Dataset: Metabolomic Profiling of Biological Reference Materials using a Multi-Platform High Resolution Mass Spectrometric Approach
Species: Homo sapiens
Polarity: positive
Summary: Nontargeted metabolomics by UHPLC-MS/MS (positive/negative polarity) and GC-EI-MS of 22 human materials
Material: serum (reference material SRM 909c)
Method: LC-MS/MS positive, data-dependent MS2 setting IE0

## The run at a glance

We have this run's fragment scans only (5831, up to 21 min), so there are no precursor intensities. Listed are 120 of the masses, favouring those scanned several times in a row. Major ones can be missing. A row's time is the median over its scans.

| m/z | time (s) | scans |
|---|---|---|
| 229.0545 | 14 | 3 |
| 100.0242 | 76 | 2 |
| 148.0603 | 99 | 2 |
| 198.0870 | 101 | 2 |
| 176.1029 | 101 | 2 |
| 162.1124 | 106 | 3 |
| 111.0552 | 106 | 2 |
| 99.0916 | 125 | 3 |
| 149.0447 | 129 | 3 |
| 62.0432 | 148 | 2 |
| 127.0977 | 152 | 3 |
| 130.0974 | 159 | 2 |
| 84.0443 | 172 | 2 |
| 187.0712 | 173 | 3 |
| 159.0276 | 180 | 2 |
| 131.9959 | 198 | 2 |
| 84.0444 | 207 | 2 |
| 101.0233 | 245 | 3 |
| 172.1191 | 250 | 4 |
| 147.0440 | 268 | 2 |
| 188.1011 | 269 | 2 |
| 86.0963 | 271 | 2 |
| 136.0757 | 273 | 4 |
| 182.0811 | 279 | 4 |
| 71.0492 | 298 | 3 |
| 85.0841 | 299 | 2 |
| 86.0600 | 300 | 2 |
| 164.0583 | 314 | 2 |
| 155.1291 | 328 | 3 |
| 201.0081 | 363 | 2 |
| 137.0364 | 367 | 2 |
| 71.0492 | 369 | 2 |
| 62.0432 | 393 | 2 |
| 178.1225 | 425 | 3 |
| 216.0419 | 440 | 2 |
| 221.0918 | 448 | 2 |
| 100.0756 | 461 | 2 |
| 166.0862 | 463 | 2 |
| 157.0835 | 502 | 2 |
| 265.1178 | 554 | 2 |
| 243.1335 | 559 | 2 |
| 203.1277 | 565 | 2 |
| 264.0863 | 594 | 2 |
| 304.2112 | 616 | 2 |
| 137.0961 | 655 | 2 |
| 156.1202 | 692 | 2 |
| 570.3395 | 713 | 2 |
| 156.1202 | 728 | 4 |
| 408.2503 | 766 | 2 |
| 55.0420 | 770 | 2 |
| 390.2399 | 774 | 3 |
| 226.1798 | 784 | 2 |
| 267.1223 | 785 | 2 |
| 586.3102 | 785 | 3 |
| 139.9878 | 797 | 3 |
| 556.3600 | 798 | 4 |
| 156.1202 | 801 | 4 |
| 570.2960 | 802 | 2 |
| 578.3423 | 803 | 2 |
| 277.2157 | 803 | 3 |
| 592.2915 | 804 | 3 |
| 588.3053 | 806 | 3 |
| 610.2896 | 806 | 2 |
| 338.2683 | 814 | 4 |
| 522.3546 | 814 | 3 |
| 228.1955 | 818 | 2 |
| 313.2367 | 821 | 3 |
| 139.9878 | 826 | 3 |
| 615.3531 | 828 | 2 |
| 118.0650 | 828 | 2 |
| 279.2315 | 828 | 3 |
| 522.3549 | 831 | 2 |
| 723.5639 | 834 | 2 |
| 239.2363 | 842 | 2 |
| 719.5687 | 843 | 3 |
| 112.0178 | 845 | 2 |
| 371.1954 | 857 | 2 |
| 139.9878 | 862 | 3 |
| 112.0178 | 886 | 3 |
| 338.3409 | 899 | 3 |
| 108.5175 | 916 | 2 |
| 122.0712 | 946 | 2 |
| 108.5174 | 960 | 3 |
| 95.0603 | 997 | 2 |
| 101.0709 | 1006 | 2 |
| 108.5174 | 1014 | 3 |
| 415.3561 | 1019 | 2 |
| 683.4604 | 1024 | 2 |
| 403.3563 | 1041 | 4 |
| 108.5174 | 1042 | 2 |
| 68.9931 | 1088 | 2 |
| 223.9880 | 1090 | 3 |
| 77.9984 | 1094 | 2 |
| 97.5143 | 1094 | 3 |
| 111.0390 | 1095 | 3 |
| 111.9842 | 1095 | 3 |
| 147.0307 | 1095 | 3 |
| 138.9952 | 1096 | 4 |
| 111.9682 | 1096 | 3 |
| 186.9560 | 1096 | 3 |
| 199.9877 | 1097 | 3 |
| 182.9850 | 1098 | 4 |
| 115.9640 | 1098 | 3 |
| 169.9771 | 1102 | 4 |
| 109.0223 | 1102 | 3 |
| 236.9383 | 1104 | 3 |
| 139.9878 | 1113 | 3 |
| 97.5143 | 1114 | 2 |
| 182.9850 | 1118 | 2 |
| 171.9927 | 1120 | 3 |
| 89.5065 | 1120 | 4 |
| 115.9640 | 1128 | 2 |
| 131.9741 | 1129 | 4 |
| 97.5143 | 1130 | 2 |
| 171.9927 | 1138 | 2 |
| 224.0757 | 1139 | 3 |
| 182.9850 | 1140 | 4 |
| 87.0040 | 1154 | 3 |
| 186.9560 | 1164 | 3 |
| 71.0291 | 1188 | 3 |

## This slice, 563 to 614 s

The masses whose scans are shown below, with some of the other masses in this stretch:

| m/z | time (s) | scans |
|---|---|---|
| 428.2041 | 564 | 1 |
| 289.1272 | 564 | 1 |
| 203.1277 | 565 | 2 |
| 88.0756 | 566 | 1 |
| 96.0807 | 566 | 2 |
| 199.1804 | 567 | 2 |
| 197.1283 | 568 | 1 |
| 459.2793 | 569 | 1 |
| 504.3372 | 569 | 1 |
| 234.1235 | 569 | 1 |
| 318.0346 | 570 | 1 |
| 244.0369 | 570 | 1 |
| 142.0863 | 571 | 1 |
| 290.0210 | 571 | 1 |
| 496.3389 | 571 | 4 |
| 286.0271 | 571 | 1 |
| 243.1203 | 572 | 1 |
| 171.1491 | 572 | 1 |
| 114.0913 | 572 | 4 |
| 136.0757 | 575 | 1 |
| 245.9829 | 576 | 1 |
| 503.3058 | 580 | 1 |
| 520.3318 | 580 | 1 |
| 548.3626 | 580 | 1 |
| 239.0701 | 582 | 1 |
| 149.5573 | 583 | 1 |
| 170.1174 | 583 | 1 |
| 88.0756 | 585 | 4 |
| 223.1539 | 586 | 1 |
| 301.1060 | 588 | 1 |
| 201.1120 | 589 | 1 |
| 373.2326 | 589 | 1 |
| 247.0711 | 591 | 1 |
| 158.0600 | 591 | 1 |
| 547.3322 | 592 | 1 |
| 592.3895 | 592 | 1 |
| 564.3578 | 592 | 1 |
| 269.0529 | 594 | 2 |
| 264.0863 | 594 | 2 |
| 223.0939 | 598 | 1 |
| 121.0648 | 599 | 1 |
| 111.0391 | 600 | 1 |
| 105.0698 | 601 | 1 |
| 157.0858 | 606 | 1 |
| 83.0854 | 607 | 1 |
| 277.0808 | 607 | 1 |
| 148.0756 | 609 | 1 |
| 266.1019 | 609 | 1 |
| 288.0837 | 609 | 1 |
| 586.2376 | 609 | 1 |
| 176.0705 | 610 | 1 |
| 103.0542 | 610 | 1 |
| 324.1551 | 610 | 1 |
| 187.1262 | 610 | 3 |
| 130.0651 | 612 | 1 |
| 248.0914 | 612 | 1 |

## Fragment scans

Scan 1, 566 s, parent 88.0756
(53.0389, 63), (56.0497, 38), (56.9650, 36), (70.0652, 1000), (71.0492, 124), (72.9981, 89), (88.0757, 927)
Likely formula C4H9NO ([M+H]+, ion C4H10NO+).
Assigned peaks:
- 53.0389 = C4H5+ loss of H2O + NH3
- 70.0652 = C4H8N+ loss of H2O
- 71.0492 = C4H7O+ loss of NH3
- 88.0757 = precursor
Structure candidates for C4H9NO [M+H]+, most likely first:
- 3-iminobutan-2-ol, CC(=N)C(C)O 0.10
- 4-iminobutan-2-ol, CC(O)CC=N 0.08
- 4-iminobutan-1-ol, N=CCCCO 0.05
- other 0.77

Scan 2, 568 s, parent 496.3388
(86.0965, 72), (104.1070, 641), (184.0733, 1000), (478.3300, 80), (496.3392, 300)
Level 3: LPC 16:0 | C24H50NO7P | [M+H]+.
Assigned peaks:
- 86.0965 = C5H12N+
- 104.1070 = C5H14NO+
- 184.0733 = C5H15NO4P+
- 478.3300 = C24H49NO6P+ loss of H2O
- 496.3392 = precursor

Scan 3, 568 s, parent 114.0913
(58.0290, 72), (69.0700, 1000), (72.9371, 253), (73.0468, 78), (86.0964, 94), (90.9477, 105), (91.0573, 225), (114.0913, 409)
Composition C6H12NO+; not identified further.
Assigned peaks:
- 58.0290 = C2H4NO+ loss of C4H8
- 69.0700 = C5H9+ loss of CH3NO
- 86.0964 = C5H12N+ loss of CO
- 114.0913 = precursor

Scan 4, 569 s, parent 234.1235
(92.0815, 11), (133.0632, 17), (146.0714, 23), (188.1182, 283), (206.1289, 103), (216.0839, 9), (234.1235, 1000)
Likely formula C12H15N3O2 ([M+H]+, ion C12H16N3O2+).
Assigned peaks:
- 146.0714 = C8H8N3+ loss of C4H8O2
- 188.1182 = C11H14N3+ loss of CH2O2
- 206.1289 = C11H16N3O+ loss of CO
- 234.1235 = precursor

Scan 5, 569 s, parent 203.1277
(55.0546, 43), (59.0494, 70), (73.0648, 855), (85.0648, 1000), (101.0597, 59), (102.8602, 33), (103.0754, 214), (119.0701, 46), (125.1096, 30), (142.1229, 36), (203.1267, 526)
Composition C10H19O4+; not identified further.
Assigned peaks:
- 55.0546 = C4H7+
- 59.0494 = C3H7O+
- 73.0648 = C4H9O+
- 85.0648 = C5H9O+
- 101.0597 = C5H9O2+
- 103.0754 = C5H11O2+
- 119.0701 = C5H11O3+ loss of C5H8O
- 203.1267 = precursor
Structure candidates for C10H18O4 [M+H]+, most likely first:
- 1,4-Butanediol diglycidyl ether, C(CCOCC1CO1)COCC1CO1 0.18
- other 0.82

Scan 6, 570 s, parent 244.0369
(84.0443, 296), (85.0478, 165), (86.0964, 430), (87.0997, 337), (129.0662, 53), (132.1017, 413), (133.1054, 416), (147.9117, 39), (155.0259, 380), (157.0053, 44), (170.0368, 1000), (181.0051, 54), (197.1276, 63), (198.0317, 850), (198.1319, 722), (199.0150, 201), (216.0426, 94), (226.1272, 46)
Composition C10H11ClNO4+; not identified further. This ion alone may not settle the call.
Assigned peaks:
- 84.0443 = C4H6NO+
- 155.0259 = C8H8ClO+ loss of C2H3NO3
- 157.0053 = C7H6ClO2+ loss of C3H5NO2
- 170.0368 = C8H9ClNO+ loss of C2H2O3
- 181.0051 = C9H6ClO2+ loss of CH5NO2
- 198.0317 = C9H9ClNO2+ loss of CH2O2
- 199.0150 = C9H8ClO3+ loss of CH3NO
- 216.0426 = C9H11ClNO3+ loss of CO

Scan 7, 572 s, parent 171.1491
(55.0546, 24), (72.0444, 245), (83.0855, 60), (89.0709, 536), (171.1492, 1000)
Likely formula C9H18N2O ([M+H]+, ion C9H19N2O+).
Assigned peaks:
- 55.0546 = C4H7+
- 72.0444 = C3H6NO+ loss of C6H13N
- 83.0855 = C6H11+ loss of C3H8N2O
- 89.0709 = C3H9N2O+ loss of C6H10
- 171.1492 = precursor
Structure candidates for C9H18N2O [M+H]+, most likely first:
- 3-Cyclohexyl-1,1-dimethylurea, CN(C)C(=O)NC1CCCCC1 0.28
- other 0.72

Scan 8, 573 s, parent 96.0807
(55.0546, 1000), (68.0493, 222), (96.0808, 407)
Composition C6H10N+; not identified further.
Assigned peaks:
- 55.0546 = C4H7+ loss of C2H3N
- 68.0493 = C4H6N+ loss of C2H4
- 96.0808 = precursor

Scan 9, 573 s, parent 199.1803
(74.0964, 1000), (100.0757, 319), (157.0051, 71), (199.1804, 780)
Likely formula C11H22N2O ([M+H]+, ion C11H23N2O+). Likely class: Organic carbonic acids and derivatives.
Assigned peaks:
- 74.0964 = C4H12N+
- 100.0757 = C5H10NO+ loss of C6H13N
- 199.1804 = precursor
Structure candidates for C11H22N2O [M+H]+, most likely first:
- 3-cyclohexyl-1,1-diethylurea, CCN(CC)C(=O)NC1CCCCC1 0.20
- other 0.80

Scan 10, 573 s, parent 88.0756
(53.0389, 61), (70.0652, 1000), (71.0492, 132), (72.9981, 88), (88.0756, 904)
Likely formula C4H9NO ([M+H]+, ion C4H10NO+).
Assigned peaks:
- 53.0389 = C4H5+ loss of H2O + NH3
- 70.0652 = C4H8N+ loss of H2O
- 71.0492 = C4H7O+ loss of NH3
- 88.0756 = precursor
Structure candidates for C4H9NO [M+H]+, most likely first:
- 3-iminobutan-2-ol, CC(=N)C(C)O 0.10
- 4-iminobutan-2-ol, CC(O)CC=N 0.08
- 4-iminobutan-1-ol, N=CCCCO 0.05
- other 0.77

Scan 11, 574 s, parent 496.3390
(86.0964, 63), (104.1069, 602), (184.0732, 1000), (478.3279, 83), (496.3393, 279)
LPC 16:0, C24H50NO7P, [M+H]+; lysophosphatidylcholine by its class-specific fragments.
Assigned peaks:
- 86.0964 = C5H12N+
- 104.1069 = C5H14NO+
- 184.0732 = C5H15NO4P+
- 478.3279 = C24H49NO6P+ loss of H2O
- 496.3393 = precursor

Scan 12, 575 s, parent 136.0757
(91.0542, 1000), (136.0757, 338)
Composition C8H10NO+; not identified further.
Assigned peaks:
- 91.0542 = C7H7+ loss of CH3NO
- 136.0757 = precursor

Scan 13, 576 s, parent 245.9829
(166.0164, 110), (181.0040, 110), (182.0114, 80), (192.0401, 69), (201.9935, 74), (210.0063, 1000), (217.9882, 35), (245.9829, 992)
Likely formula C8H5Cl2N3O2 ([M+H]+, ion C8H6Cl2N3O2+).
Assigned peaks:
- 166.0164 = C7H5ClN3+ loss of CHClO2
- 181.0040 = C7H4ClN3O+•
- 182.0114 = C7H5ClN3O+ loss of CHClO
- 201.9935 = C7H6Cl2N3+ loss of CO2
- 210.0063 = C8H5ClN3O2+ loss of HCl
- 245.9829 = precursor
Structure candidates for C8H5Cl2N3O2 [M+H]+, most likely first:
- Cn1nc(Cl)c2c(Cl)c(C(=O)O)cnc21 0.17
- Cn1ncc2c(Cl)c(C(=O)O)c(Cl)nc21 (in silico) 0.04
- other 0.79

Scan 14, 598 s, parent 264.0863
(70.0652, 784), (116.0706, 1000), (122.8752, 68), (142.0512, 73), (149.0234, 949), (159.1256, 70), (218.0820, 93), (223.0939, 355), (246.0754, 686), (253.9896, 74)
Likely formula C13H13NO5 ([M+H]+, ion C13H14NO5+). Likely class: Carboxylic acids and derivatives.
Assigned peaks:
- 70.0652 = C4H8N+
- 116.0706 = C5H10NO2+
- 149.0234 = C8H5O3+
- 218.0820 = C12H12NO3+ loss of CH2O2
- 246.0754 = C13H12NO4+ loss of H2O
Structure candidates for C13H13NO5 [M+H]+, most likely first:
- O=C(O)c1ccccc1C(=O)N1CCCC1C(=O)O (in silico) 0.22
- other 0.78

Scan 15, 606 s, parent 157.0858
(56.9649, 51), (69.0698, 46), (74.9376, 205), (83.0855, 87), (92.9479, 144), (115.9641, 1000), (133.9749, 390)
Reads as inorganic or metal-containing ion.

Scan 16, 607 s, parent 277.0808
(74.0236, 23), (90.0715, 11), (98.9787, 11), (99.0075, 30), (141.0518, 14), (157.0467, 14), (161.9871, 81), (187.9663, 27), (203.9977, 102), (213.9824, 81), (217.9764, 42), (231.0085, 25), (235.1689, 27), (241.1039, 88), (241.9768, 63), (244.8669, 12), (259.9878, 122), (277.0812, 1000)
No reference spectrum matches. Formula: undetermined. Losses from the precursor: HCl to 241.1039. Small ions: 99.0075 C4H3O3+, 74.0236 C2H4NO2+.

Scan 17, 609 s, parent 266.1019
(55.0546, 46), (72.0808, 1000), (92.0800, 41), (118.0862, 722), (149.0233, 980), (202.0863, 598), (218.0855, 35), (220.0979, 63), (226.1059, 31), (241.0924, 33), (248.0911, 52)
Likely formula C13H15NO5 ([M+H]+, ion C13H16NO5+).
Assigned peaks:
- 55.0546 = C4H7+
- 72.0808 = C4H10N+
- 118.0862 = C5H12NO2+
- 149.0233 = C8H5O3+
- 202.0863 = C12H12NO2+ loss of CH2O2 + H2O
- 248.0911 = C13H14NO4+ loss of H2O
Structure candidates for C13H15NO5 [M+H]+, most likely first:
- 2-(1-carboxybutylcarbamoyl)benzoic acid, CCCC(NC(=O)c1ccccc1C(=O)O)C(=O)O 0.17
- 2-[(1-carboxy-2-methylpropyl)carbamoyl]benzoic acid, CC(C)C(NC(=O)c1ccccc1C(=O)O)C(=O)O 0.10
- other 0.73

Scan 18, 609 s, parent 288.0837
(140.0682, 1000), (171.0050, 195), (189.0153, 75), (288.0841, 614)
Appears at about the same time as scan 17, and the two masses fit one molecule, C13H15NO5, as [M+H]+ there and [M+Na]+ here. The ion is then C13H15NNaO5+.
Assigned peaks:
- 140.0682 = C5H11NNaO2+
- 189.0153 = C8H6NaO4+ loss of C5H9NO
- 288.0841 = precursor
Structure candidates for C13H15NO5 [M+Na]+, most likely first:
- 2-[2-(1,3-oxazolidin-2-yl)ethoxycarbonyl]benzoic acid, O=C(O)c1ccccc1C(=O)OCCC1NCCO1 0.26
- CCC1(O)CON(C(=O)c2ccccc2C(=O)O)C1 0.09
- 2-(1-carboxybutylcarbamoyl)benzoic acid, CCCC(NC(=O)c1ccccc1C(=O)O)C(=O)O 0.07
- 2-[(1-ethoxy-1-oxopropan-2-yl)carbamoyl]benzoic acid, CCOC(=O)C(C)NC(=O)c1ccccc1C(=O)O 0.05
- other 0.53

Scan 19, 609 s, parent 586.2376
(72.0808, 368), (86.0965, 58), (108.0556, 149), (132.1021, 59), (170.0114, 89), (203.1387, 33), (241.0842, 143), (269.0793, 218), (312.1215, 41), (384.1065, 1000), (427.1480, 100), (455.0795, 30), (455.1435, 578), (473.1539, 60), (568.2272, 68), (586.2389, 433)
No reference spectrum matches. Tentative formulas, best first: C28H31F3N7O4+ 0.89; C29H36N3O10+ 0.11. The first would be C28H30F3N7O4 as [M+H]+. Assuming C28H31F3N7O4+: peaks explained: 568.2272 C28H29F3N7O3+, 427.1480 C21H18F3N6O+, 384.1065 C19H13F3N5O+, 269.0793 C9H10FN6O3+, 132.1021 C6H14NO2+, 108.0556 C5H6N3+, 86.0965 C5H12N+, 72.0808 C4H10N+.

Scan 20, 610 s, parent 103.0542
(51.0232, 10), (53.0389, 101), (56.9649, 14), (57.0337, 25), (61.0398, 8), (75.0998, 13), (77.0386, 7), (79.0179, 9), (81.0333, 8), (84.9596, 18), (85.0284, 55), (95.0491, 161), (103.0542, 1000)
Composition C8H7+; not identified further.

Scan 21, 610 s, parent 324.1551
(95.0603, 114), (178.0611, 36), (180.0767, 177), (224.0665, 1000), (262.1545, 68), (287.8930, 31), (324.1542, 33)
Composition C15H22N3O5+; not identified further.
Assigned peaks:
- 95.0603 = C5H7N2+
- 180.0767 = C8H10N3O2+
- 224.0665 = C9H10N3O4+
- 262.1545 = C14H20N3O2+ loss of CH2O3
- 324.1542 = precursor

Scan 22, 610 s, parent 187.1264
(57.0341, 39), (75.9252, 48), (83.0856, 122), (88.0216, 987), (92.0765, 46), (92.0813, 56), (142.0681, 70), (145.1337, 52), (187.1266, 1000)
Likely 3-cyclohexyl-1,1-dimethylthiourea, CN(C)C(=S)NC1CCCCC1 (C9H18N2S, [M+H]+).
Assigned peaks:
- 83.0856 = C6H11+
- 88.0216 = C3H6NS+ loss of C6H13N
- 142.0681 = C7H12NS+ loss of C2H7N
- 187.1266 = precursor
Structure candidates for C9H18N2S [M+H]+, most likely first:
- 3-cyclohexyl-1,1-dimethylthiourea, CN(C)C(=S)NC1CCCCC1 0.74
- other 0.26

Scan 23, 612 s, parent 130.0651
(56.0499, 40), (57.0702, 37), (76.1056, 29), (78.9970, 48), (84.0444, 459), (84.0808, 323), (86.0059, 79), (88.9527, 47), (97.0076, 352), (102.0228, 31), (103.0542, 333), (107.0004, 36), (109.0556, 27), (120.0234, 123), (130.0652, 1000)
Composition C9H8N+; not identified further.

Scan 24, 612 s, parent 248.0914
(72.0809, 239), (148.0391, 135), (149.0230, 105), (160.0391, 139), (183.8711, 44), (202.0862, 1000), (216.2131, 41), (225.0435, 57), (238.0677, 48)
Elutes with scan 17, and together they fit one molecule, C13H15NO5, as [M+H]+ there and [M+H-H2O]+ here. Likely 2-[(1-carboxy-2-methylpropyl)carbamoyl]benzoic acid, CC(C)C(NC(=O)c1ccccc1C(=O)O)C(=O)O (C13H15NO5, [M+H-H2O]+).
Assigned peaks:
- 148.0391 = C8H6NO2+
- 149.0230 = C8H5O3+ loss of C5H9NO
- 160.0391 = C9H6NO2+ loss of C4H8O2
- 202.0862 = C12H12NO2+ loss of CH2O2
Structure candidates, most likely first:
- 2-[(1-carboxy-2-methylpropyl)carbamoyl]benzoic acid, CC(C)C(NC(=O)c1ccccc1C(=O)O)C(=O)O as [M+H-H2O]+ 0.71
- 2-(1,3-dioxoisoindol-2-yl)-3-methylbutanoic acid, CC(C)C(C(=O)O)N1C(=O)c2ccccc2C1=O as [M+H]+ 0.24
- other 0.05

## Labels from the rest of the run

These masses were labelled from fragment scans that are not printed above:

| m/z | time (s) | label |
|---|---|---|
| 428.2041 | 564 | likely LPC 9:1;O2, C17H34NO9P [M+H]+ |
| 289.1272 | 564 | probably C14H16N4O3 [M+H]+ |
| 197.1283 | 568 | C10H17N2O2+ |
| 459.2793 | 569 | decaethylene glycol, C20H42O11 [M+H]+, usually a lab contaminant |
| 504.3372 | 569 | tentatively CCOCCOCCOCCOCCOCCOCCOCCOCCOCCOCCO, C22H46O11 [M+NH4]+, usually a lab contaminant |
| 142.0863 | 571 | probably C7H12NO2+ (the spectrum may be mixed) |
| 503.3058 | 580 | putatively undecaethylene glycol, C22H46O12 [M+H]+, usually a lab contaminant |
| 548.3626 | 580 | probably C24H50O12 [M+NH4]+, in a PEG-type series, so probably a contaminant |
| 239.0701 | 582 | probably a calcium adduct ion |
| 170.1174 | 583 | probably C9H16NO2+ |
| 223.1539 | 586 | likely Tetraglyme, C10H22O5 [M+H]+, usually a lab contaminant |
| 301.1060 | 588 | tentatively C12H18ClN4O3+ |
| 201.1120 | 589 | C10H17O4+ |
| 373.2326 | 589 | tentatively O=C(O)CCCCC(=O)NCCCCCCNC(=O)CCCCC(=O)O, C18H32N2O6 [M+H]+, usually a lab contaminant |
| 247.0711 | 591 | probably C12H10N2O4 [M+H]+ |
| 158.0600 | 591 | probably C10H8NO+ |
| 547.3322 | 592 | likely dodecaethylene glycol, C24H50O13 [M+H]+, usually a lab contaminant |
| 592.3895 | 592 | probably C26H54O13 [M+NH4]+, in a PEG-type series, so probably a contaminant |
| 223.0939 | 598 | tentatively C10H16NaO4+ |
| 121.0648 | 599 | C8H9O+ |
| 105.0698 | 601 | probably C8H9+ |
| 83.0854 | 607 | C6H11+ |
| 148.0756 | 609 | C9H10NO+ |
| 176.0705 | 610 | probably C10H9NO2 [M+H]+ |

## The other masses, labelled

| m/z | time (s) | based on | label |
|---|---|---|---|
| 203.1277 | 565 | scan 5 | C10H19O4+ |
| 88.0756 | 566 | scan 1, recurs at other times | probably C4H9NO [M+H]+ (perhaps background, or a peak's tail) |
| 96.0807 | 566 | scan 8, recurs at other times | C6H10N+ (perhaps background, or a peak's tail) |
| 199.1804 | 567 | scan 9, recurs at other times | probably C11H22N2O [M+H]+ (perhaps background, or a peak's tail) |
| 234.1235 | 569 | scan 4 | probably C12H15N3O2 [M+H]+ |
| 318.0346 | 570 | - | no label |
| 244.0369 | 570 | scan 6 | probably C10H11ClNO4+ |
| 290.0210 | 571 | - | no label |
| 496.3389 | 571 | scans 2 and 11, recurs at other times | LPC 16:0, C24H50NO7P [M+H]+ (perhaps background, or a peak's tail) |
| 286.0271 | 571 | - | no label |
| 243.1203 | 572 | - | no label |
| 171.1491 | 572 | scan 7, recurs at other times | probably C9H18N2O [M+H]+ (perhaps background, or a peak's tail) |
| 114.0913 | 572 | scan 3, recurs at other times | C6H12NO+ (perhaps background, or a peak's tail) |
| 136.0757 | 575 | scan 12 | C8H10NO+ |
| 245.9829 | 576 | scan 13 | probably C8H5Cl2N3O2 [M+H]+ |
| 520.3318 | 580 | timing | probably [M+NH4]+ of the molecule that gives 503.3058 (putatively undecaethylene glycol), usually a lab contaminant |
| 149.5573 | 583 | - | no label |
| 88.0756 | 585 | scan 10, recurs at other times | probably C4H9NO [M+H]+ (perhaps background, or a peak's tail) |
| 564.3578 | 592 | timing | probably [M+NH4]+ of the molecule that gives 547.3322 (likely dodecaethylene glycol), usually a lab contaminant |
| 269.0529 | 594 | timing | probably [M+Na]+ of the molecule that gives 247.0711 (C12H10N2O4) |
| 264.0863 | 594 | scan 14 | probably C13H13NO5 [M+H]+ |
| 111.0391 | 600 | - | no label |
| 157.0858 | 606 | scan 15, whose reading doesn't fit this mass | no label |
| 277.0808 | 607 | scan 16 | no label |
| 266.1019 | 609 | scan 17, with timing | probably [M+H]+ of the molecule that gives 248.0914 (C13H15NO5) |
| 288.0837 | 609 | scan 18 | tentatively C13H15NNaO5+ |
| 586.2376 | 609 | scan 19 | no label |
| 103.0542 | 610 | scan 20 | probably C8H7+ |
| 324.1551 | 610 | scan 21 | C15H22N3O5+ |
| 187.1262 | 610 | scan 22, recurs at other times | likely 3-cyclohexyl-1,1-dimethylthiourea, C9H18N2S [M+H]+ (perhaps background, or a peak's tail) |
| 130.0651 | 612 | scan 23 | probably C9H8N+ |
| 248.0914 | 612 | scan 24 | likely 2-[(1-carboxy-2-methylpropyl)carbamoyl]benzoic acid, C13H15NO5 [M+H-H2O]+ |

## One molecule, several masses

- At 580 s, 2 masses probably come from one molecule, putatively undecaethylene glycol (C22H46O12), usually a lab contaminant: 503.3058 [M+H]+ and 520.3318 [M+NH4]+.
- At 591 s, 2 masses probably come from one molecule, C12H10N2O4: 247.0711 [M+H]+ and 269.0529 [M+Na]+.
- At 592 s, 2 masses probably come from one molecule, likely dodecaethylene glycol (C24H50O13), usually a lab contaminant: 547.3322 [M+H]+ and 564.3578 [M+NH4]+.
- At 612 s, 2 masses probably come from one molecule, likely 2-[(1-carboxy-2-methylpropyl)carbamoyl]benzoic acid (C13H15NO5): 248.0914 [M+H-H2O]+ and 266.1019 [M+H]+.